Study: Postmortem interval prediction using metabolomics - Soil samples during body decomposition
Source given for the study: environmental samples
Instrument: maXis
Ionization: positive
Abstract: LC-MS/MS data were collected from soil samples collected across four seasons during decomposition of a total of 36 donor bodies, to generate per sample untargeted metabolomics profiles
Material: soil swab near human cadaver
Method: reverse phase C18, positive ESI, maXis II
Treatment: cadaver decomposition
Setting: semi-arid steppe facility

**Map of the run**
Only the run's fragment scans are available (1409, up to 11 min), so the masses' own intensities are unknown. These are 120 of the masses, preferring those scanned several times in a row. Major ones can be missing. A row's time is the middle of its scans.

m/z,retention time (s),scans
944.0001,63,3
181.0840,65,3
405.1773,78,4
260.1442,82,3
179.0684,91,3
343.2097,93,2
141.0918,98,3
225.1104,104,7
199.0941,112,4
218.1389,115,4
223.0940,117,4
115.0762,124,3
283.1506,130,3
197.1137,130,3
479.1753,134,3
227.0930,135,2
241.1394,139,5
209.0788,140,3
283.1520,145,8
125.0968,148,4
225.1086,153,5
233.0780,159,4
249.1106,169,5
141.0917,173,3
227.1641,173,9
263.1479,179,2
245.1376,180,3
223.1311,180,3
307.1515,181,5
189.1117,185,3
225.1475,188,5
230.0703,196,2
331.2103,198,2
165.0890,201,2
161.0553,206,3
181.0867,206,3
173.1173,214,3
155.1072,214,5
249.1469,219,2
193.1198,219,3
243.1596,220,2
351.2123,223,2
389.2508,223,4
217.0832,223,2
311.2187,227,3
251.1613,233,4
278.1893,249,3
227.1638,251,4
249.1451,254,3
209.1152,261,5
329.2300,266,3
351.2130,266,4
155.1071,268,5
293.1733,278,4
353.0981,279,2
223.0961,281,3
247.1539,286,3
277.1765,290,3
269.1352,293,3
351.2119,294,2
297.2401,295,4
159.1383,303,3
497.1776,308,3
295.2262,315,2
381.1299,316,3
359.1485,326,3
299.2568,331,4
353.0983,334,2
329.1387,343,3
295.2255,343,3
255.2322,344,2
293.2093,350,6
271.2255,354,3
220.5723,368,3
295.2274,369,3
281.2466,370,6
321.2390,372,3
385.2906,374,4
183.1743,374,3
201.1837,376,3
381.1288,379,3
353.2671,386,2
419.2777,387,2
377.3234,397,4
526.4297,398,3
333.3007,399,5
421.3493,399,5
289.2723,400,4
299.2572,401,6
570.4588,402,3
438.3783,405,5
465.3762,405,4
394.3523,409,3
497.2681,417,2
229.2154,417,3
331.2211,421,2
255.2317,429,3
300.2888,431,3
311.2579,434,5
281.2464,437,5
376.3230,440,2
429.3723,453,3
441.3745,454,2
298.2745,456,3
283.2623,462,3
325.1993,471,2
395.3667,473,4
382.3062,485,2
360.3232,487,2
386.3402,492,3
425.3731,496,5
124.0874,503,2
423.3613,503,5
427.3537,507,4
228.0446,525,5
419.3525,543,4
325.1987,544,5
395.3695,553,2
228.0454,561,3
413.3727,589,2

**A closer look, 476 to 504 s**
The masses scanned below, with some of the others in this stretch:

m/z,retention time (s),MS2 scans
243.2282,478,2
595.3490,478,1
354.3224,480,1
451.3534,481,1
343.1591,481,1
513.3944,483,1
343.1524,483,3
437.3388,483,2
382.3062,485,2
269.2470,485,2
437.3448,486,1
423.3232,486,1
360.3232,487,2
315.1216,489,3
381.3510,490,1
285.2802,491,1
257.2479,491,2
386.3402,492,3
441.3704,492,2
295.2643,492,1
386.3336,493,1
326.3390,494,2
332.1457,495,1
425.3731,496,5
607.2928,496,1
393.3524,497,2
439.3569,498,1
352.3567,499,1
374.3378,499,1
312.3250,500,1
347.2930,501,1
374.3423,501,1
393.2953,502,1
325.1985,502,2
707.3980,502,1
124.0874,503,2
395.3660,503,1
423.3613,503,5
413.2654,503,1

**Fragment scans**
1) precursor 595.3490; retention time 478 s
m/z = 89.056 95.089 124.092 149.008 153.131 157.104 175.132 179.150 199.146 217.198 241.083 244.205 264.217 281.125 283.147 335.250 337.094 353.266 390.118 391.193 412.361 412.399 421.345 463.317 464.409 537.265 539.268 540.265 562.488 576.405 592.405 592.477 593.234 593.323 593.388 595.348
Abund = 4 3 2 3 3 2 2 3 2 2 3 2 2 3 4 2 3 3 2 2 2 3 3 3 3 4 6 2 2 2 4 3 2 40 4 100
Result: Tentative composition C30H52NaO10+. Another ion of the same compound would help confirm this.

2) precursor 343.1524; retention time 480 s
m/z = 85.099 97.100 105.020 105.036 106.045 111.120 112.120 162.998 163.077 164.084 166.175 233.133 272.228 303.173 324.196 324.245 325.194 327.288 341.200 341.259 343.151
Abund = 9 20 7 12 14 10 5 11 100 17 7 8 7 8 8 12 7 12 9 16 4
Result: [M+H]+ of C20H22O5, probably Di(propylene glycol) dibenzoate, CC(COCC(C)OC(=O)c1ccccc1)OC(=O)c1ccccc1. Estimated probability 0.72.
Structure candidates for C20H22O5 [M+H]+, most likely first:
  Di(propylene glycol) dibenzoate, CC(COCC(C)OC(=O)c1ccccc1)OC(=O)c1ccccc1 (0.72)
  3-(2-benzoyloxypropoxy)propyl benzoate, CC(COCCCOC(=O)c1ccccc1)OC(=O)c1ccccc1 (0.04)
  2-(2-benzoyloxypropoxy)propyl benzoate, CC(COC(=O)c1ccccc1)OCC(C)OC(=O)c1ccccc1 (0.04)
  other (0.20)
Assigned peaks:
  85.099 C6H13+
  97.100 C7H13+
  105.020 C3H5O4+
  163.077 C10H11O2+ (piece *CC(C)OC(=O)c1ccccc1)
  233.133 C18H17+
  343.151 C20H23O5+ precursor

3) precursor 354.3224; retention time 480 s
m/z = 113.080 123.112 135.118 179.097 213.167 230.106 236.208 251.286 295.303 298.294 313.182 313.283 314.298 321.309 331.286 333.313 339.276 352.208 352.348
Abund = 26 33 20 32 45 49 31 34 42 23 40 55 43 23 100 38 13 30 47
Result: Small ions: 135.118 C10H15+, 113.080 C4H9N4+. No confident formula. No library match.

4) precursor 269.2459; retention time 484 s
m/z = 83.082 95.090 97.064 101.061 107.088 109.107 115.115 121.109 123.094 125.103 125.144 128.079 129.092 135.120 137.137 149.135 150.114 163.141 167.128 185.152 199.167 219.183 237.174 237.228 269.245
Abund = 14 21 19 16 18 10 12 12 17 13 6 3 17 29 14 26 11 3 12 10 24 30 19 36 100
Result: Tentative composition C17H33O2+. This scan alone may not settle the call. Some main peaks are unassigned, so the spectrum may be mixed.

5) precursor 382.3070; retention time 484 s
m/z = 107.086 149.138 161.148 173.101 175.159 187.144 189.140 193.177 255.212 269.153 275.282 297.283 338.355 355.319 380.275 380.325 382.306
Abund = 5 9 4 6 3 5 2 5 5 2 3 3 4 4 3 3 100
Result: Ion formula C24H41NNaO+; adduct and structure open. Another ion of the same compound would help confirm this.

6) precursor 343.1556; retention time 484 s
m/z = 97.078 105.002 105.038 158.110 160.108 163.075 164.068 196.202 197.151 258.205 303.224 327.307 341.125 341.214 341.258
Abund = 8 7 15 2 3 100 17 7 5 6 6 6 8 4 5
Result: Tentatively Di(propylene glycol) dibenzoate, CC(COCC(C)OC(=O)c1ccccc1)OC(=O)c1ccccc1 (C20H22O5, [M+H]+). This scan alone may not settle the call. Estimated probability 0.57.
Structure candidates for C20H22O5 [M+H]+, most likely first:
  Di(propylene glycol) dibenzoate, CC(COCC(C)OC(=O)c1ccccc1)OC(=O)c1ccccc1 (0.57)
  2-(2-benzoyloxypropoxy)propyl benzoate, CC(COC(=O)c1ccccc1)OCC(C)OC(=O)c1ccccc1 (0.10)
  3-(3-benzoyloxypropoxy)propyl benzoate, O=C(OCCCOCCCOC(=O)c1ccccc1)c1ccccc1 (0.09)
  2-(1-benzoyloxypropan-2-yloxy)propyl benzoate, CC(COC(=O)c1ccccc1)OC(C)COC(=O)c1ccccc1 (0.08)
  other (0.16)
Assigned peaks:
  163.075 C10H11O2+

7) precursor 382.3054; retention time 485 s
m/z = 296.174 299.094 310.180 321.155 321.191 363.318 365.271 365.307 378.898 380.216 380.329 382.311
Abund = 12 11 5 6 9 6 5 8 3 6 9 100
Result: Tentative composition C24H41NNaO+. Another ion of the same compound would help confirm this.

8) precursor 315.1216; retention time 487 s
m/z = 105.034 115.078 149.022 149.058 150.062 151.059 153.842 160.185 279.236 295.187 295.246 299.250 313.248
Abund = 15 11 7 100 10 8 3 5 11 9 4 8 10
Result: Ion formula C18H19O5+; adduct and structure open. This scan alone may not settle the call. Some main peaks are unassigned, so the spectrum may be mixed.

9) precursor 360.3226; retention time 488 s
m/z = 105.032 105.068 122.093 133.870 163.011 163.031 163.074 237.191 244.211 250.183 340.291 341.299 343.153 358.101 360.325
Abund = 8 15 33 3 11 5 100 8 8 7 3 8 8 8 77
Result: Ion formula C24H42NO+; adduct and structure open. This scan alone may not settle the call.

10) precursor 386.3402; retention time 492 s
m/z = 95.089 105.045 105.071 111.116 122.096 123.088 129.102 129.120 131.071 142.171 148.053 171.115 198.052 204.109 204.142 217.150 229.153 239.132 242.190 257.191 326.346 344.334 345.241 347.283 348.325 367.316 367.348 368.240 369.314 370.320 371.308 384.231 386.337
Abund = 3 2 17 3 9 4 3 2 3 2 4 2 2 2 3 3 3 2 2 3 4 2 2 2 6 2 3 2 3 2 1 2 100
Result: Likely formula C26H43NO ([M+H]+, ion C26H44NO+). Estimated probability 0.83.
Assigned peaks:
  105.071 C8H9+
  111.116 C8H15+
  122.096 C8H12N+
  171.115 C13H15+
  242.190 C17H24N+
  257.191 C18H25O+
  344.334 C24H42N+ (loss of C2H2O)
  348.325 C23H42NO+ (loss of C3H2)
  369.314 C26H41O+ (loss of NH3)
  386.337 C26H44NO+ precursor

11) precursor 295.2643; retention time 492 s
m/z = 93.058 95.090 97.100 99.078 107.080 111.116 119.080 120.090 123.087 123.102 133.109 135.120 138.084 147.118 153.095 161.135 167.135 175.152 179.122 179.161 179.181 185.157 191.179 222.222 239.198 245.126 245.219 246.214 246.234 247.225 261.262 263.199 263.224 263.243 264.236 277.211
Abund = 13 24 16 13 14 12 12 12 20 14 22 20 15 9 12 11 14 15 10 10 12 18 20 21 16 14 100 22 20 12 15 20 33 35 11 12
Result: Tentative composition C19H35O2+. This scan alone may not settle the call. Some main peaks are unassigned, so the spectrum may be mixed.

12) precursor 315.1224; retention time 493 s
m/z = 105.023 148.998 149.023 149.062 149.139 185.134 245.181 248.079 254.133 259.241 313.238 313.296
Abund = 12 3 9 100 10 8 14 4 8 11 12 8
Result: Tentative composition C18H19O5+. This scan alone may not settle the call. Some main peaks are unassigned, so the spectrum may be mixed.

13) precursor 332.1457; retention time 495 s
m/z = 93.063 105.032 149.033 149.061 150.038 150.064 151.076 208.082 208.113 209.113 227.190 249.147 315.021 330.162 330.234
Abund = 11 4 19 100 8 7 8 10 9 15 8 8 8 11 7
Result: Likely formula C18H18O5 ([M+NH4]+, ion C18H22NO5+). This scan alone may not settle the call. Estimated probability 0.70.
Structure candidates for C18H18O5 [M+NH4]+, most likely first:
  Diethylene glycol dibenzoate, O=C(OCCOCCOC(=O)c1ccccc1)c1ccccc1 (0.32)
  other (0.68)
Assigned peaks:
  105.032 C7H5O+
  149.061 C9H9O2+
  151.076 C9H11O2+
  208.113 C15H14N+
  249.147 C15H21O3+ (loss of C3HNO2)

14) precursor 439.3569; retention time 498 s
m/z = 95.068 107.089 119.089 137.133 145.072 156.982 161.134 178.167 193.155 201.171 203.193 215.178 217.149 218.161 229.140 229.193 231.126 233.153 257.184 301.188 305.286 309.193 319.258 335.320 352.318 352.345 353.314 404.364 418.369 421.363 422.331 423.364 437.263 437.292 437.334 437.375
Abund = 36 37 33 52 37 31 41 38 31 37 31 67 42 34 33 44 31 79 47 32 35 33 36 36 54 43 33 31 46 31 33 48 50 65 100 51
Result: Tentative composition C30H47O2+. This scan alone may not settle the call.

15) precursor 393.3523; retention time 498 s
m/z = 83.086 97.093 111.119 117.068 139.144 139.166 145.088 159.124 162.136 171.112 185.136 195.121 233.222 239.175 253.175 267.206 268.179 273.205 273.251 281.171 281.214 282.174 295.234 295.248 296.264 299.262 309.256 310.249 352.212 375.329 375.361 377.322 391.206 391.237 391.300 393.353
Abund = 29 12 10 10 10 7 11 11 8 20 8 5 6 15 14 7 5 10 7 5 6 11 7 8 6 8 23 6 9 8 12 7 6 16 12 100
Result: Small ions: 111.119 C8H15+, 83.086 C6H11+. No confident formula. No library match.

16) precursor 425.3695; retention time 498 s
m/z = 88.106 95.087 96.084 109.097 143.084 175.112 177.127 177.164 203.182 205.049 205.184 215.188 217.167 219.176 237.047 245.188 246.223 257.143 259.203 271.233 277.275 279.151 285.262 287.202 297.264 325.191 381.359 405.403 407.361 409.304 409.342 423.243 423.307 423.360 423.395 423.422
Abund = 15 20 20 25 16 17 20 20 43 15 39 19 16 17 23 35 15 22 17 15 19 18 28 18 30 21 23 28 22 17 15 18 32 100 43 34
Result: Losses from the precursor: H2O to 407.361. Small ions: 95.087 C7H11+. No confident formula. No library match.

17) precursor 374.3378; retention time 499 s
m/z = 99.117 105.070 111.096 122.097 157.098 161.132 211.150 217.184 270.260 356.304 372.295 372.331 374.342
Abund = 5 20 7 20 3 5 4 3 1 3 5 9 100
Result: Small ions: 122.097 C8H12N+, 99.117 C7H15+. No confident formula. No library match.

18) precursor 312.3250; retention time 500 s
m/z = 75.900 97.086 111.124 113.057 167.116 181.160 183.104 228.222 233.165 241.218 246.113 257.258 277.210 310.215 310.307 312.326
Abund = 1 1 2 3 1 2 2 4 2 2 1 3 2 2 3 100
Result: Tentative composition C20H42NO+. This scan alone may not settle the call.

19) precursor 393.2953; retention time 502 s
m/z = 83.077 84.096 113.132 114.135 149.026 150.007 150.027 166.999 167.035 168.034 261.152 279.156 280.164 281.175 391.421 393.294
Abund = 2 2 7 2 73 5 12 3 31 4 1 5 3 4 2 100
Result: Tentative composition C22H42NaO4+. Another ion of the same compound would help confirm this.

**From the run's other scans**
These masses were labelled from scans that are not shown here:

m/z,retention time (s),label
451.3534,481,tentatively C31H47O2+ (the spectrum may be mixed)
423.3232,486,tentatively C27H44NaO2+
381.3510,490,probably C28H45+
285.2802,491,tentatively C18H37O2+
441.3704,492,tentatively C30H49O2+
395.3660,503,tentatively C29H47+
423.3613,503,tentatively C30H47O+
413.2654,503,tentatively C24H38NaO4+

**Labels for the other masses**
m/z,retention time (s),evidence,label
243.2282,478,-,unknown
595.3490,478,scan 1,tentatively C30H52NaO10+
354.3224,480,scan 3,unknown
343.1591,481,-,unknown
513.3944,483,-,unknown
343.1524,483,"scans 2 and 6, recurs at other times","likely Di(propylene glycol) dibenzoate, C20H22O5 [M+H]+, usually a lab contaminant (perhaps background, or a peak's tail)"
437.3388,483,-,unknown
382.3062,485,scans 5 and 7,probably C24H41NNaO+
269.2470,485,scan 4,tentatively C17H33O2+ (the spectrum may be mixed)
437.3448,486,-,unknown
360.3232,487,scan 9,probably C24H42NO+
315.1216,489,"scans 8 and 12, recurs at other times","probably C18H19O5+ (the spectrum may be mixed) (perhaps background, or a peak's tail)"
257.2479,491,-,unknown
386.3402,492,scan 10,probably C26H43NO [M+H]+
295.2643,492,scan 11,tentatively C19H35O2+ (the spectrum may be mixed)
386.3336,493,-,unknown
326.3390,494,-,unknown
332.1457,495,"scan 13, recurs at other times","probably C18H18O5 [M+NH4]+ (perhaps background, or a peak's tail)"
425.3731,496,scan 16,unknown
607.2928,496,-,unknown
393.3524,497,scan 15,unknown
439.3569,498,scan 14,tentatively C30H47O2+
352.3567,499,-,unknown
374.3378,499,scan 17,unknown
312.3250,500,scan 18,tentatively C20H42NO+
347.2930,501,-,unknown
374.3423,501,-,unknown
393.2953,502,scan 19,tentatively C22H42NaO4+
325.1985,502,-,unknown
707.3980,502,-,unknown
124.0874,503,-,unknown